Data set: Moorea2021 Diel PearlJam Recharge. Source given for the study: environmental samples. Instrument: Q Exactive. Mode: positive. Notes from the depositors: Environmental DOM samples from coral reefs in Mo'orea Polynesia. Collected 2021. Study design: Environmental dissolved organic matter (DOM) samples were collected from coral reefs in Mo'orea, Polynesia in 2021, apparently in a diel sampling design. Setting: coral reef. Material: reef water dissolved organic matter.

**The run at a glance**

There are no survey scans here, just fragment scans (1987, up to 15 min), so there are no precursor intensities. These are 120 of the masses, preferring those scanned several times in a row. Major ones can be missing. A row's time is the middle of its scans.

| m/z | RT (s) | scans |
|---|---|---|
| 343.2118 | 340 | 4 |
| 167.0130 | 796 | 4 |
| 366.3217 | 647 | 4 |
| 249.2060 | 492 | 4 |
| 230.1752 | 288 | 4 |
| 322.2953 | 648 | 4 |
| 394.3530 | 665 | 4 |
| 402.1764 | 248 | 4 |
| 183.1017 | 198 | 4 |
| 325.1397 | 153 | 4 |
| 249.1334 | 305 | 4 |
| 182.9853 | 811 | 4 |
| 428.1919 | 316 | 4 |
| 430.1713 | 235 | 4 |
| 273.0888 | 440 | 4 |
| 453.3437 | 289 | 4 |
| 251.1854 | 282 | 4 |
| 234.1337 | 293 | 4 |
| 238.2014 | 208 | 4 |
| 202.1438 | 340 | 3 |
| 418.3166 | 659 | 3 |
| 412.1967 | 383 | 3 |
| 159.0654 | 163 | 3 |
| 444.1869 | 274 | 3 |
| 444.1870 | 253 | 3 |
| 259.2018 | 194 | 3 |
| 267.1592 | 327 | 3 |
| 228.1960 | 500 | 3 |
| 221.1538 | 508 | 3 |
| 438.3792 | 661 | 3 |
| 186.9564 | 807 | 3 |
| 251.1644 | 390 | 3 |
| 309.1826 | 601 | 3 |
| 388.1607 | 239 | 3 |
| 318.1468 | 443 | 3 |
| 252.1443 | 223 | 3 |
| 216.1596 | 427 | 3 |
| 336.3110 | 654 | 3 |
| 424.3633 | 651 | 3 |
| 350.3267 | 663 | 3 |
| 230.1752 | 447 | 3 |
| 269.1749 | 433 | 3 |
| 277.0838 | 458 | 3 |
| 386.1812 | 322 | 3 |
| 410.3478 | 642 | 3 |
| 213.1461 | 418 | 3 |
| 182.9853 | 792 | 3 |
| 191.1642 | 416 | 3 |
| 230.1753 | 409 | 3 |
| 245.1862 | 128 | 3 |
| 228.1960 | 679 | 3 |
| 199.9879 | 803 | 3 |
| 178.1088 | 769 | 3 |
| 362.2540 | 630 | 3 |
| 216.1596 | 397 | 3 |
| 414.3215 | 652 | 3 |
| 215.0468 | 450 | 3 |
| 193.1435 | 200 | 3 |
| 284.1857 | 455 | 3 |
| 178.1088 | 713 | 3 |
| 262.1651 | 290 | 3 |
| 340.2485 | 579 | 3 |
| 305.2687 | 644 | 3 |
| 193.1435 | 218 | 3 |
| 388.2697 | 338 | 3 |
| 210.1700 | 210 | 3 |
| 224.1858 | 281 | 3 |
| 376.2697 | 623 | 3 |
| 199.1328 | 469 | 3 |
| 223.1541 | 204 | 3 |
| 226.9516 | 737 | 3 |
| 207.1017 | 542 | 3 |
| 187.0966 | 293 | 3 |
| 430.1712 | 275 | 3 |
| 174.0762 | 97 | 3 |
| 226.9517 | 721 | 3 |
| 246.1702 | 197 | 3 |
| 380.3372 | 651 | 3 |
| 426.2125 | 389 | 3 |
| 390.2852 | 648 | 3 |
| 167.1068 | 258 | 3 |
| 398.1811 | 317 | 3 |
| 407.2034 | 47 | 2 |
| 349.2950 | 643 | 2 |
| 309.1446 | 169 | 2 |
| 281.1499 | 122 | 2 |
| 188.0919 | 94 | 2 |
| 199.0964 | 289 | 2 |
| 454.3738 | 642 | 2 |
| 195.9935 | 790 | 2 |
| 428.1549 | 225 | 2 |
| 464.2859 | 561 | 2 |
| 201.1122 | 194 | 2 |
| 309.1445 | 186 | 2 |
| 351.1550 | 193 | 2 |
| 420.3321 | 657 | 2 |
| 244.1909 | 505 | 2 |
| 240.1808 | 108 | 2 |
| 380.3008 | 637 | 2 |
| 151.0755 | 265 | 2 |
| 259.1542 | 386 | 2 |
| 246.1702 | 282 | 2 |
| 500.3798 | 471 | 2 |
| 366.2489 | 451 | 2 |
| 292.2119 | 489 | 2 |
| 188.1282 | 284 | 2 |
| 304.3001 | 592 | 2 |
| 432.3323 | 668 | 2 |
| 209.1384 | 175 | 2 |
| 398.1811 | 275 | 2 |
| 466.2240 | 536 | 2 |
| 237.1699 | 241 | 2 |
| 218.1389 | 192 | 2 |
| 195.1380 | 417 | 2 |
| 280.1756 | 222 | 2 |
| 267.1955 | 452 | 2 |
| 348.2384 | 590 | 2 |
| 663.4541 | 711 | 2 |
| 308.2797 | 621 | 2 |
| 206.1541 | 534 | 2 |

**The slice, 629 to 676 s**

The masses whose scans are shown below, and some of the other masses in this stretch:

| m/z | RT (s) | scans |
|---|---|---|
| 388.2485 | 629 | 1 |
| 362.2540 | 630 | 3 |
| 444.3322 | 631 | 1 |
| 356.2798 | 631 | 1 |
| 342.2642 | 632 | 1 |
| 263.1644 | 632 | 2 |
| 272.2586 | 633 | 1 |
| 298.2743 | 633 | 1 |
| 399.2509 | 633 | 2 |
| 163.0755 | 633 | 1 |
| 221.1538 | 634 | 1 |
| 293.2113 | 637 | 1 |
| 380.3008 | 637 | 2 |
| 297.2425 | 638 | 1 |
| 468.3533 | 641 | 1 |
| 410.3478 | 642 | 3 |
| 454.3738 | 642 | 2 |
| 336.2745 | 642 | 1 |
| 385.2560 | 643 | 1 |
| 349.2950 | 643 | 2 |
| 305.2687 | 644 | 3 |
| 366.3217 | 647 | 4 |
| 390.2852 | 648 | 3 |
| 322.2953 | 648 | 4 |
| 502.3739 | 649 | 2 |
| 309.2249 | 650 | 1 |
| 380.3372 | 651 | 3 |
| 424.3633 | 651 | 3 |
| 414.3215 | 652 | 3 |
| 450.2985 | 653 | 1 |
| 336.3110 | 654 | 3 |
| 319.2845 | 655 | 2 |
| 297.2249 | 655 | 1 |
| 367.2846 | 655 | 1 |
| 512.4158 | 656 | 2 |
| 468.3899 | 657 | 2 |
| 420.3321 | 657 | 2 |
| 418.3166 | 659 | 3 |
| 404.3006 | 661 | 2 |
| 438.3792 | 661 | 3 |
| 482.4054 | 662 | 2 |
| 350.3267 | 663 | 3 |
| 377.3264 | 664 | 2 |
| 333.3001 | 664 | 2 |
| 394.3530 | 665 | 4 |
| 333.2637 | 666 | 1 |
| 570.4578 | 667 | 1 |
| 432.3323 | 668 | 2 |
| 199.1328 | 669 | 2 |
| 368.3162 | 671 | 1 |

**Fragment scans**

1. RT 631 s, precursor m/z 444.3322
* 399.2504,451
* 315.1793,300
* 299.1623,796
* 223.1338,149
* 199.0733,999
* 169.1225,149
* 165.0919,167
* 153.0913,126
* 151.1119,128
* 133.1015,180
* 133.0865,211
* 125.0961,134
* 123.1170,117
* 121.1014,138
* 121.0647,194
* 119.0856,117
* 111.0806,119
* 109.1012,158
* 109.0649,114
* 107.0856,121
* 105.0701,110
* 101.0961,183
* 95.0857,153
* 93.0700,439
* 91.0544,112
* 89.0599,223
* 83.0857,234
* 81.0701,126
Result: The ion is C24H46NO6+.
Peak assignments:
- 81.0701 C6H9+
- 83.0857 C6H11+
- 91.0544 C7H7+
- 93.0700 C7H9+
- 95.0857 C7H11+
- 101.0961 C6H13O+
- 105.0701 C8H9+
- 107.0856 C8H11+
- 109.0649 C7H9O+
- 109.1012 C8H13+
- 111.0806 C7H11O+
- 119.0856 C9H11+
- 121.0647 C8H9O+
- 121.1014 C9H13+
- 123.1170 C9H15+
- 125.0961 C8H13O+
- 133.1015 C10H13+
- 151.1119 C10H15O+
- 153.0913 C9H13O2+
- 165.0919 C10H13O2+
- 169.1225 C10H17O2+
- 223.1338 C13H19O3+

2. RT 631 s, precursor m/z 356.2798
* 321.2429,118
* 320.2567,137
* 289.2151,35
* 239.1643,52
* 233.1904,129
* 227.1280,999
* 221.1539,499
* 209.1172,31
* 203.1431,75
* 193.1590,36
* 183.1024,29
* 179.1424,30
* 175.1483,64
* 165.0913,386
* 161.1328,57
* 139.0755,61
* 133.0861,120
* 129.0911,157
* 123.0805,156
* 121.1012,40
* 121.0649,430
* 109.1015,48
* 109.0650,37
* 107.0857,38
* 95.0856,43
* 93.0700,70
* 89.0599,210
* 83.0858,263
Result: C20H38NO4+; most likely C20H34O4 as [M+NH4]+. No structure assigned. Class: Benzene and substituted derivatives.
Peak assignments:
- 83.0858 C6H11+
- 93.0700 C7H9+
- 95.0856 C7H11+
- 109.1015 C8H13+
- 121.0649 C8H9O+
- 123.0805 C8H11O+
- 129.0911 C7H13O2+
- 139.0755 C8H11O2+
- 161.1328 C12H17+
- 165.0913 C10H13O2+
- 175.1483 C13H19+
- 227.1280 C12H19O4+
- 239.1643 C14H23O3+
- 321.2429 C20H33O3+ (loss of H2O + NH3)
Structure candidates for C20H34O4 [M+NH4]+, most likely first:
- CC(C)(C)CC(C)(C)c1ccc(OCCOCCOCCO)cc1, p=49%
- other, p=51%

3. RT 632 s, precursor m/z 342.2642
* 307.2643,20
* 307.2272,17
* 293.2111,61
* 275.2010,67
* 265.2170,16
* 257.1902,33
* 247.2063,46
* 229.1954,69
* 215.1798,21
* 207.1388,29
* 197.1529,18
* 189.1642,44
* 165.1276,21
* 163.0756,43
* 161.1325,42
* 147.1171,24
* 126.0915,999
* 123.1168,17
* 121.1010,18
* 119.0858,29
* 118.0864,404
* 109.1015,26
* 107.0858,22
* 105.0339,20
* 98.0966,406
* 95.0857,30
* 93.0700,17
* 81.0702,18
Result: The ion is C19H36NO4+.
Peak assignments:
- 161.1325 C12H17+
- 163.0756 C10H11O2+
- 229.1954 C17H25+
- 247.2063 C17H27O+
- 275.2010 C18H27O2+
- 293.2111 C18H29O3+

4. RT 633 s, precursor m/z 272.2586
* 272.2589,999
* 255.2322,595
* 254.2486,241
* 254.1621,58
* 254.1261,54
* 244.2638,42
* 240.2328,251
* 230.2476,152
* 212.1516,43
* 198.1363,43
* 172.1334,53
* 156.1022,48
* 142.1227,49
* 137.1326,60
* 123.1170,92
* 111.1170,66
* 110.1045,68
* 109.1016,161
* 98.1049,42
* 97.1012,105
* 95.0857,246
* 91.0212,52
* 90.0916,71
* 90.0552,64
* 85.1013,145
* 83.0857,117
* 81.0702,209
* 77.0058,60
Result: C16H34NO2+; most likely C16H33NO2 as [M+H]+. No structure assigned. Class: Organonitrogen compounds.
Peak assignments:
- 81.0702 C6H9+
- 83.0857 C6H11+
- 85.1013 C6H13+
- 90.0552 C3H8NO2+
- 90.0916 C4H12NO+
- 95.0857 C7H11+
- 97.1012 C7H13+
- 109.1016 C8H13+
- 111.1170 C8H15+
- 123.1170 C9H15+
- 137.1326 C10H17+
- 142.1227 C8H16NO+
- 172.1334 C9H18NO2+
- 230.2476 C14H32NO+ (loss of C2H2O)
- 240.2328 C15H30NO+ (loss of CH4O)
- 244.2638 C15H34NO+ (loss of CO)
- 254.2486 C16H32NO+ (loss of H2O)
- 255.2322 C16H31O2+ (loss of NH3)
- 272.2589 precursor
Structure candidates for C16H33NO2 [M+H]+, most likely first:
- Myristoyl Ethanolamide, CCCCCCCCCCCCCC(=O)NCCO, p=11%
- other, p=89%

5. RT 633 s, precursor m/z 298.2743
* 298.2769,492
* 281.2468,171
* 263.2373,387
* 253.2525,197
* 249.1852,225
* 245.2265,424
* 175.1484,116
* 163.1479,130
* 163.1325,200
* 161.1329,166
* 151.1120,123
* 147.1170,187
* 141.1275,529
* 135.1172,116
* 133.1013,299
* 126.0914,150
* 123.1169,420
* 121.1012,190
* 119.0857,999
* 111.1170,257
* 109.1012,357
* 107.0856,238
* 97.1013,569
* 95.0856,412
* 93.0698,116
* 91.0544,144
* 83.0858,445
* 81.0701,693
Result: The ion is C18H36NO2+. Class: Fatty Acyls.
Peak assignments:
- 81.0701 C6H9+
- 83.0858 C6H11+
- 91.0544 C7H7+
- 93.0698 C7H9+
- 95.0856 C7H11+
- 97.1013 C7H13+
- 107.0856 C8H11+
- 109.1012 C8H13+
- 111.1170 C8H15+
- 119.0857 C9H11+
- 121.1012 C9H13+
- 123.1169 C9H15+
- 126.0914 C7H12NO+
- 133.1013 C10H13+
- 135.1172 C10H15+
- 141.1275 C9H17O+
- 147.1170 C11H15+
- 151.1120 C10H15O+
- 161.1329 C12H17+
- 163.1479 C12H19+
- 245.2265 C18H29+ (loss of 2 H2O + NH3)
- 253.2525 C17H33O+ (loss of CH3NO)
- 263.2373 C18H31O+ (loss of H2O + NH3)
- 298.2769 precursor

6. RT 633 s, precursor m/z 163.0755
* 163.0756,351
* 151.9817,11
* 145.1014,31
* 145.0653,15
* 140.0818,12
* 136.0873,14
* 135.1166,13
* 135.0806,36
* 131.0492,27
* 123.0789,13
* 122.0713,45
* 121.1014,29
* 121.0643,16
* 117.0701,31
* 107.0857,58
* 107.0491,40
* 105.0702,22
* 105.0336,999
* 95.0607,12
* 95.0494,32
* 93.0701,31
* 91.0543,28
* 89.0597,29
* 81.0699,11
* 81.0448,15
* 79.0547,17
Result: The ion is C10H11O2+.
Peak assignments:
- 105.0336 C7H5O+ (loss of C3H6O)
- 107.0857 C8H11+ (loss of C2O2)
- 163.0756 precursor

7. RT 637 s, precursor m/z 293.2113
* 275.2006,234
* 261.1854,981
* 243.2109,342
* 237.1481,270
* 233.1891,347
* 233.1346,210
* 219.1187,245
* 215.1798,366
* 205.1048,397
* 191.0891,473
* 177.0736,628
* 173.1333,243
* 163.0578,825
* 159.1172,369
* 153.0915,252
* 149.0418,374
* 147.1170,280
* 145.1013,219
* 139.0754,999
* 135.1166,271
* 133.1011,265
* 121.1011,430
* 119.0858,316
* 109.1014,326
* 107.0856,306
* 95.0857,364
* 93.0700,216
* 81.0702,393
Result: C18H29O3+; most likely C18H28O3 as [M+H]+. No structure assigned.
Peak assignments:
- 81.0702 C6H9+
- 93.0700 C7H9+
- 95.0857 C7H11+
- 107.0856 C8H11+
- 109.1014 C8H13+
- 119.0858 C9H11+
- 121.1011 C9H13+
- 133.1011 C10H13+
- 135.1166 C10H15+
- 139.0754 C8H11O2+
- 145.1013 C11H13+
- 147.1170 C11H15+
- 153.0915 C9H13O2+
- 159.1172 C12H15+
- 173.1333 C13H17+
- 215.1798 C16H23+ (loss of C2H6O3)
- 237.1481 C14H21O3+ (loss of C4H8)
- 261.1854 C17H25O2+ (loss of CH4O)
- 275.2006 C18H27O2+ (loss of H2O)

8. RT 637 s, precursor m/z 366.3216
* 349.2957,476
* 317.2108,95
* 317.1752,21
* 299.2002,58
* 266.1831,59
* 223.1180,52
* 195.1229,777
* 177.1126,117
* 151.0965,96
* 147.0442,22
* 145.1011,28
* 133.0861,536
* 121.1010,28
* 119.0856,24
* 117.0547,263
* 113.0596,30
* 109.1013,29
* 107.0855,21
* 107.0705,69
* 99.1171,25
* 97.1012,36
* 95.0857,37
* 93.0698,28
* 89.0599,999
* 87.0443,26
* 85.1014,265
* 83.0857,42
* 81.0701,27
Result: Tentatively 2-[2-[2-(2-undecoxyethoxy)ethoxy]ethoxy]ethanol, CCCCCCCCCCCOCCOCCOCCOCCO or a related isomer (C19H40O5, [M+NH4]+). Class: Organooxygen compounds.
Peak assignments:
- 83.0857 C6H11+
- 85.1014 C6H13+
- 107.0705 C4H11O3+
- 117.0547 C5H9O3+
- 151.0965 C6H15O4+
- 195.1229 C8H19O5+
- 349.2957 C19H41O5+ (loss of NH3)
Structure candidates for C19H40O5 [M+NH4]+, most likely first:
- 2-[2-[2-(2-undecoxyethoxy)ethoxy]ethoxy]ethanol, CCCCCCCCCCCOCCOCCOCCOCCO, p=27%
- other, p=73%

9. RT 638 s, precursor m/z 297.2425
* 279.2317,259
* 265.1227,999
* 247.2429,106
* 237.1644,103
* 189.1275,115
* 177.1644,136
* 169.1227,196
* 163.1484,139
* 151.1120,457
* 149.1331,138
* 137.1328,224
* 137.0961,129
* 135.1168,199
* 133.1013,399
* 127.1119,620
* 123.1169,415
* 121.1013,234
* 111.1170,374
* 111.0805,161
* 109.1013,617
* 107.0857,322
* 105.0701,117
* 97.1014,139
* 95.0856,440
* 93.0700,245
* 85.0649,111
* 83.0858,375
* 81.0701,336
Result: The ion is C18H33O3+.
Peak assignments:
- 81.0701 C6H9+
- 83.0858 C6H11+
- 85.0649 C5H9O+
- 93.0700 C7H9+
- 95.0856 C7H11+
- 97.1014 C7H13+
- 105.0701 C8H9+
- 107.0857 C8H11+
- 109.1013 C8H13+
- 111.0805 C7H11O+
- 111.1170 C8H15+
- 121.1013 C9H13+
- 123.1169 C9H15+
- 127.1119 C8H15O+
- 133.1013 C10H13+
- 135.1168 C10H15+
- 137.0961 C9H13O+
- 137.1328 C10H17+
- 149.1331 C11H17+
- 151.1120 C10H15O+
- 163.1484 C12H19+
- 169.1227 C10H17O2+
- 177.1644 C13H21+
- 279.2317 C18H31O2+ (loss of H2O)

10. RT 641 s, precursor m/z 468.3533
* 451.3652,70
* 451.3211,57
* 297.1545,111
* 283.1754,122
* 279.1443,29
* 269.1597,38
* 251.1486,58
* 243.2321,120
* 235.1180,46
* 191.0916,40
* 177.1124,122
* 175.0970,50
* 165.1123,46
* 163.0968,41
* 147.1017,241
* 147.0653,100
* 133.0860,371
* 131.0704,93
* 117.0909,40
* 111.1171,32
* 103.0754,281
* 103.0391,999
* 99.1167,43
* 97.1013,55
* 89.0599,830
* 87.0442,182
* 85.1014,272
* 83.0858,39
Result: Tentatively CCCCCCCCCCCOCCOCCOCCOCCOCCOCC(=O)O or a related isomer (C23H46O8, [M+NH4]+).
Peak assignments:
- 85.1014 C6H13+
- 87.0442 C4H7O2+
- 89.0599 C4H9O2+
- 97.1013 C7H13+
- 99.1167 C7H15+
- 103.0391 C4H7O3+
- 103.0754 C5H11O2+
- 117.0909 C6H13O2+
- 131.0704 C6H11O3+
- 133.0860 C6H13O3+
- 147.0653 C6H11O4+
- 147.1017 C7H15O3+
- 163.0968 C7H15O4+
- 165.1123 C7H17O4+
- 175.0970 C8H15O4+
- 177.1124 C8H17O4+
- 235.1180 C10H19O6+
- 243.2321 C15H31O2+
- 251.1486 C11H23O6+
- 283.1754 C12H27O7+
- 297.1545 C12H25O8+

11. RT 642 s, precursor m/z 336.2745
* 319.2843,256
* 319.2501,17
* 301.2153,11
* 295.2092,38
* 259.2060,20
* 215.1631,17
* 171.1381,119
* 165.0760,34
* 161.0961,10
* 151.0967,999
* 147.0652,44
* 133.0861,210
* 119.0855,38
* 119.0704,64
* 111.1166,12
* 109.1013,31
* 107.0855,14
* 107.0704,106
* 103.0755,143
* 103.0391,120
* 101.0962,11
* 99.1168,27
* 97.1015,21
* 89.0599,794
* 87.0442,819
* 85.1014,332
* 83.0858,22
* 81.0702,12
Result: C17H38NO5+; most likely C17H34O5 as [M+NH4]+. No structure assigned.
Peak assignments:
- 85.1014 C6H13+
- 87.0442 C4H7O2+
- 103.0391 C4H7O3+
- 103.0755 C5H11O2+
- 107.0704 C4H11O3+
- 119.0704 C5H11O3+
- 147.0652 C6H11O4+
- 151.0967 C6H15O4+
- 171.1381 C10H19O2+
Structure candidates for C17H34O5 [M+NH4]+, most likely first:
- 2-[2-(2-undecoxyethoxy)ethoxy]acetic acid, CCCCCCCCCCCOCCOCCOCC(=O)O, p=25%
- other, p=75%

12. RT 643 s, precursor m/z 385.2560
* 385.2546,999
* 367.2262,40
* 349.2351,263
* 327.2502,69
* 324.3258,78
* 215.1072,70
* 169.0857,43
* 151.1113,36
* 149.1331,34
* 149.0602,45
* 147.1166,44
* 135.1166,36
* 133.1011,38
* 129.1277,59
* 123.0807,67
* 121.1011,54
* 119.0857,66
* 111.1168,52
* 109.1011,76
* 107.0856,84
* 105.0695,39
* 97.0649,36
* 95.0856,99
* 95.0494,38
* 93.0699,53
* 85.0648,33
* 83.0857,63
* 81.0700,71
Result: Tentative composition C19H38NaO6+. This ion alone may not settle the call.
Peak assignments:
- 81.0700 C6H9+
- 83.0857 C6H11+
- 85.0648 C5H9O+
- 93.0699 C7H9+
- 95.0494 C6H7O+
- 95.0856 C7H11+
- 97.0649 C6H9O+
- 105.0695 C8H9+
- 107.0856 C8H11+
- 109.1011 C8H13+
- 111.1168 C8H15+
- 119.0857 C9H11+
- 121.1011 C9H13+
- 123.0807 C8H11O+
- 129.1277 C8H17O+
- 133.1011 C10H13+
- 135.1166 C10H15+
- 147.1166 C11H15+
- 149.0602 C9H9O2+
- 149.1331 C11H17+
- 151.1113 C10H15O+
- 169.0857 C9H13O3+
- 327.2502 C17H36NaO4+ (loss of C2H2O2)
- 385.2546 precursor

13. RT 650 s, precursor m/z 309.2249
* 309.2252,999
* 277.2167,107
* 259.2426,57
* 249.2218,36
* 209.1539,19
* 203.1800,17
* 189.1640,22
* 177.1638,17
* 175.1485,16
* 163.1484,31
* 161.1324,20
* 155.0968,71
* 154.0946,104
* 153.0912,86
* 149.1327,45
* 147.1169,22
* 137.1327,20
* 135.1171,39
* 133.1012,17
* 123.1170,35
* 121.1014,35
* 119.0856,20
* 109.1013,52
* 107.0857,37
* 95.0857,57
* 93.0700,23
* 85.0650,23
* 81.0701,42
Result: By mass alone: 163.1484 C12H19+, 161.1324 C12H17+, 149.1327 C11H17+, 147.1169 C11H15+, 137.1327 C10H17+, 135.1171 C10H15+, 133.1012 C10H13+, 123.1170 C9H15+, 121.1014 C9H13+, 119.0856 C9H11+, 109.1013 C8H13+, 107.0857 C8H11+, 95.0857 C7H11+, 93.0700 C7H9+, 85.0650 C5H9O+, 81.0701 C6H9+.

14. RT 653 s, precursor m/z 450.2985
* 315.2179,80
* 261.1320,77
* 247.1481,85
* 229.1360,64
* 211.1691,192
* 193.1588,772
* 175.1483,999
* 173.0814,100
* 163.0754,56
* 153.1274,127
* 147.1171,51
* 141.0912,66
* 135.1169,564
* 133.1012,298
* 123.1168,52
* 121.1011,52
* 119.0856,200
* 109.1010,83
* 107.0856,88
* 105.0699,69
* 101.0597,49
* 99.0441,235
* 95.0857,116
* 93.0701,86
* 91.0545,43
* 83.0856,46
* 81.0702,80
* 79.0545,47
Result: Formula candidates: C22H45NO6P+, score 0.51. If right, neutral C22H44NO6P, [M+H]+. If C22H45NO6P+: fragments: 247.1481 C19H19+, 211.1691 C13H23O2+, 193.1588 C13H21O+, 175.1483 C13H19+, 163.0754 C10H11O2+, 153.1274 C10H17O+, 147.1171 C11H15+, 141.0912 C8H13O2+, 135.1169 C10H15+, 133.1012 C10H13+, 123.1168 C9H15+, 121.1011 C9H13+, 119.0856 C9H11+, 109.1010 C8H13+, 107.0856 C8H11+, 105.0699 C8H9+, 101.0597 C5H9O2+, 99.0441 C5H7O2+, 95.0857 C7H11+, 93.0701 C7H9+, 91.0545 C7H7+, 83.0856 C6H11+, 81.0702 C6H9+, 79.0545 C6H7+.

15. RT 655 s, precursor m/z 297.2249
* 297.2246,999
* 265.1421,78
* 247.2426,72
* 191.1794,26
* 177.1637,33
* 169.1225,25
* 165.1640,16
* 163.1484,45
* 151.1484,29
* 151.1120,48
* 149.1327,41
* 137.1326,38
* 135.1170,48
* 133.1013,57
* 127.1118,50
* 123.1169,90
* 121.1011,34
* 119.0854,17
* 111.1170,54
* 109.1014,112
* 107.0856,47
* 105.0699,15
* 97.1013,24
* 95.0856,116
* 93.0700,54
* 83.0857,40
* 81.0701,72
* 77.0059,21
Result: By mass alone: 165.1640 C12H21+, 163.1484 C12H19+, 151.1484 C11H19+, 151.1120 C10H15O+, 149.1327 C11H17+, 137.1326 C10H17+, 135.1170 C10H15+, 127.1118 C8H15O+, 123.1169 C9H15+, 121.1011 C9H13+, 111.1170 C8H15+, 109.1014 C8H13+, 107.0856 C8H11+, 97.1013 C7H13+, 95.0856 C7H11+, 93.0700 C7H9+, 83.0857 C6H11+, 81.0701 C6H9+. Formula candidates: C18H33OS+, score 0.41. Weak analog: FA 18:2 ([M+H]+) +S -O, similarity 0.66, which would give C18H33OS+.

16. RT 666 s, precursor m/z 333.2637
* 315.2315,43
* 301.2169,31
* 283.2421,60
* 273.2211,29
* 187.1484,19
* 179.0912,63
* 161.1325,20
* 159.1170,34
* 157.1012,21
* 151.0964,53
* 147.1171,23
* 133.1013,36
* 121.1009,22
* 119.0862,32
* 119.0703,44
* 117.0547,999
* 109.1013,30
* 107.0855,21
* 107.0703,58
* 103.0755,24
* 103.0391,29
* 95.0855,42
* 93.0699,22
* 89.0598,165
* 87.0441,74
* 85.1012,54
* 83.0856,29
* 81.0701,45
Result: C18H37O5+; most likely C18H36O5 as [M+H]+. No structure assigned.
Peak assignments:
- 81.0701 C6H9+
- 85.1012 C6H13+
- 87.0441 C4H7O2+
- 95.0855 C7H11+
- 107.0703 C4H11O3+
- 117.0547 C5H9O3+
- 119.0703 C5H11O3+
- 151.0964 C6H15O4+
- 179.0912 C7H15O5+

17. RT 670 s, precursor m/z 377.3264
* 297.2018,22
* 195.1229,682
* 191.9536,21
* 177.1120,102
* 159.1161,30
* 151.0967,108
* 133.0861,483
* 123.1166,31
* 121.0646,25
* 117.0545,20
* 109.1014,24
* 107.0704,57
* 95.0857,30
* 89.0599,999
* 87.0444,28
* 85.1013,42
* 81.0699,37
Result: Tentatively 2-[2-[2-(2-tridecoxyethoxy)ethoxy]ethoxy]ethanol, CCCCCCCCCCCCCOCCOCCOCCOCCO or a related isomer (C21H44O5, [M+H]+). Class: Organooxygen compounds.
Peak assignments:
- 85.1013 C6H13+
- 107.0704 C4H11O3+
- 151.0967 C6H15O4+
- 195.1229 C8H19O5+

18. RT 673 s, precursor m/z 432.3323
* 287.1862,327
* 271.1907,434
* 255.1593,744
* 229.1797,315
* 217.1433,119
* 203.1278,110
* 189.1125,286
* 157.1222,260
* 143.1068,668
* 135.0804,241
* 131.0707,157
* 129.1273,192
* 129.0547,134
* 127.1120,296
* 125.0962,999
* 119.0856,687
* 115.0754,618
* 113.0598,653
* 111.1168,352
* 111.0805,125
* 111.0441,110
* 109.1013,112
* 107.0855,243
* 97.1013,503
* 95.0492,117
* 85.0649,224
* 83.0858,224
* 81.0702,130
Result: The ion is C23H46NO6+.
Peak assignments:
- 81.0702 C6H9+
- 83.0858 C6H11+
- 85.0649 C5H9O+
- 95.0492 C6H7O+
- 97.1013 C7H13+
- 107.0855 C8H11+
- 109.1013 C8H13+
- 111.0441 C6H7O2+
- 111.0805 C7H11O+
- 111.1168 C8H15+
- 113.0598 C6H9O2+
- 115.0754 C6H11O2+
- 119.0856 C9H11+
- 125.0962 C8H13O+
- 127.1120 C8H15O+
- 129.0547 C6H9O3+
- 129.1273 C8H17O+
- 131.0707 C6H11O3+
- 135.0804 C9H11O+
- 143.1068 C8H15O2+
- 157.1222 C9H17O2+
- 189.1125 C9H17O4+
- 203.1278 C10H19O4+
- 217.1433 C11H21O4+
- 229.1797 C13H25O3+
- 271.1907 C15H27O4+
- 287.1862 C15H27O5+

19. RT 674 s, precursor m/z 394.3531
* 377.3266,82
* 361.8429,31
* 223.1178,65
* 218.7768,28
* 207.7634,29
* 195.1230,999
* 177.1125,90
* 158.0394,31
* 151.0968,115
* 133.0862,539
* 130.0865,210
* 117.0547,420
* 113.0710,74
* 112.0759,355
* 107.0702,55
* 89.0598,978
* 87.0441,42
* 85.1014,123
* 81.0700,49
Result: Comes out with scan 17, and together they fit one molecule, C21H44O5, as [M+H]+ there and [M+NH4]+ here. The ion is then C21H48NO5+.
Peak assignments:
- 81.0700 C6H9+
- 85.1014 C6H13+
- 87.0441 C4H7O2+
- 107.0702 C4H11O3+
- 117.0547 C5H9O3+
- 151.0968 C6H15O4+
- 195.1230 C8H19O5+
- 377.3266 C21H45O5+ (loss of NH3)

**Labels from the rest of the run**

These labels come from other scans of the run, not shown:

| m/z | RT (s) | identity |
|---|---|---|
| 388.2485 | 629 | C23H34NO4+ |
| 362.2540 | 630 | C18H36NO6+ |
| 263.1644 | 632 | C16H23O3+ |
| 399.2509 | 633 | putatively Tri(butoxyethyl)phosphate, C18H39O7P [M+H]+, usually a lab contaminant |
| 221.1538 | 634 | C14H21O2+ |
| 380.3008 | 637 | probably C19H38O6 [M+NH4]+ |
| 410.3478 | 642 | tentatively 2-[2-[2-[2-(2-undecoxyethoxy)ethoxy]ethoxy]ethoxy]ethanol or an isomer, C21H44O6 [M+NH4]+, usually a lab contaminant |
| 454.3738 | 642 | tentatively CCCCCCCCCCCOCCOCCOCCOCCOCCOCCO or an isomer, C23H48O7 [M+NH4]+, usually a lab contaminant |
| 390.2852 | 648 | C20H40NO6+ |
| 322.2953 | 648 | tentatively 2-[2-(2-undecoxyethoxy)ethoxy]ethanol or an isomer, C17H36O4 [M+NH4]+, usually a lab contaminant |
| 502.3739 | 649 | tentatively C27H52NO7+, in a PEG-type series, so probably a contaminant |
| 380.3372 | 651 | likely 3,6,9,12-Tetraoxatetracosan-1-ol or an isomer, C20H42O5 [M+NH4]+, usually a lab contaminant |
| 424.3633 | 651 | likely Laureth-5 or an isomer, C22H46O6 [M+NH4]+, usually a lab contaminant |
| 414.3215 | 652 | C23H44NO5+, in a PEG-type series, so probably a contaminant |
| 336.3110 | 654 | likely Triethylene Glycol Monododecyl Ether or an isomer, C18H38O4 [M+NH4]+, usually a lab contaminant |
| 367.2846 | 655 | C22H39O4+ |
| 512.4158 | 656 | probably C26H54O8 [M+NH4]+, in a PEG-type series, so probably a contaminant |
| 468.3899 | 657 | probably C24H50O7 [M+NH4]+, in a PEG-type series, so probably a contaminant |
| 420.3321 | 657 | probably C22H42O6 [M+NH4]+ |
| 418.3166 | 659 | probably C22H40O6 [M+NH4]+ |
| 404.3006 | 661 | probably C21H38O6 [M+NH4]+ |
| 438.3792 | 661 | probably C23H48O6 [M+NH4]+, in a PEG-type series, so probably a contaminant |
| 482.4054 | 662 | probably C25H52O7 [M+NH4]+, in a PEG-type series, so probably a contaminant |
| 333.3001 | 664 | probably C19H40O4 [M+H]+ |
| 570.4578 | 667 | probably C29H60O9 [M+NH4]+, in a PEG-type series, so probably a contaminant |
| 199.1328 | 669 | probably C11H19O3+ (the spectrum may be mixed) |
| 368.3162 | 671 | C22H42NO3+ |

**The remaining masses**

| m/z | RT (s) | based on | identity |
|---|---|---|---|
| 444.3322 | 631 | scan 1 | C24H46NO6+ |
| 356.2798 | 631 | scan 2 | probably C20H34O4 [M+NH4]+ |
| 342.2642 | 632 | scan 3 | C19H36NO4+ |
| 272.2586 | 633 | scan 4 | probably C16H33NO2 [M+H]+ |
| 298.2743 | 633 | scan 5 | C18H36NO2+ |
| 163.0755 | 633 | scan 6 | C10H11O2+ |
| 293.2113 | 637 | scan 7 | probably C18H28O3 [M+H]+ |
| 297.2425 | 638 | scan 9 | C18H33O3+ |
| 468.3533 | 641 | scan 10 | tentatively CCCCCCCCCCCOCCOCCOCCOCCOCCOCC(=O)O or an isomer, C23H46O8 [M+NH4]+, usually a lab contaminant |
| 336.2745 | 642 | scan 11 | probably C17H34O5 [M+NH4]+ |
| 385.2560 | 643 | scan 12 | tentatively C19H38NaO6+ |
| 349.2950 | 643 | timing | probably [M+H]+ of the molecule that gives 366.3217 (C19H40O5), usually a lab contaminant |
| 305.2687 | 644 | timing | probably [M+H]+ of the molecule that gives 322.2953 (tentatively 2-[2-(2-undecoxyethoxy)ethoxy]ethanol or an isomer), usually a lab contaminant |
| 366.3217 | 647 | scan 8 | tentatively 2-[2-[2-(2-undecoxyethoxy)ethoxy]ethoxy]ethanol or an isomer, C19H40O5 [M+NH4]+, usually a lab contaminant |
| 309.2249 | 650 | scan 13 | not assigned |
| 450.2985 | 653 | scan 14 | not assigned |
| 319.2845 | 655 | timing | probably [M+H]+ of the molecule that gives 336.3110 (likely Triethylene Glycol Monododecyl Ether or an isomer), usually a lab contaminant |
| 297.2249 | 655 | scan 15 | not assigned |
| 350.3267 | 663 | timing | probably [M+NH4]+ of the molecule that gives 333.3001 (C19H40O4) |
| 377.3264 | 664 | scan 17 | tentatively 2-[2-[2-(2-tridecoxyethoxy)ethoxy]ethoxy]ethanol or an isomer, C21H44O5 [M+H]+, usually a lab contaminant |
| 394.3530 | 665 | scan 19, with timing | probably [M+NH4]+ of the molecule that gives 377.3264 (C21H44O5), usually a lab contaminant |
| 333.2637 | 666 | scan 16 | probably C18H36O5 [M+H]+ |
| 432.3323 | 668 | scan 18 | C23H46NO6+ |

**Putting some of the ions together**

- At 647 s, 2 masses probably come from one molecule, tentatively 2-[2-[2-(2-undecoxyethoxy)ethoxy]ethoxy]ethanol or an isomer (C19H40O5), usually a lab contaminant: 366.3217 [M+NH4]+ and 349.2950 [M+H]+.
- At 648 s, 2 masses probably come from one molecule, tentatively 2-[2-(2-undecoxyethoxy)ethoxy]ethanol or an isomer (C17H36O4), usually a lab contaminant: 322.2953 [M+NH4]+ and 305.2687 [M+H]+.
- At 654 s, 2 masses probably come from one molecule, likely Triethylene Glycol Monododecyl Ether or an isomer (C18H38O4), usually a lab contaminant: 336.3110 [M+NH4]+ and 319.2845 [M+H]+.
- At 664 s, 2 masses probably come from one molecule, tentatively 2-[2-[2-(2-tridecoxyethoxy)ethoxy]ethoxy]ethanol or an isomer (C21H44O5), usually a lab contaminant: 377.3264 [M+H]+ and 394.3530 [M+NH4]+.
- At 664 s, 2 masses probably come from one molecule, C19H40O4: 333.3001 [M+H]+ and 350.3267 [M+NH4]+.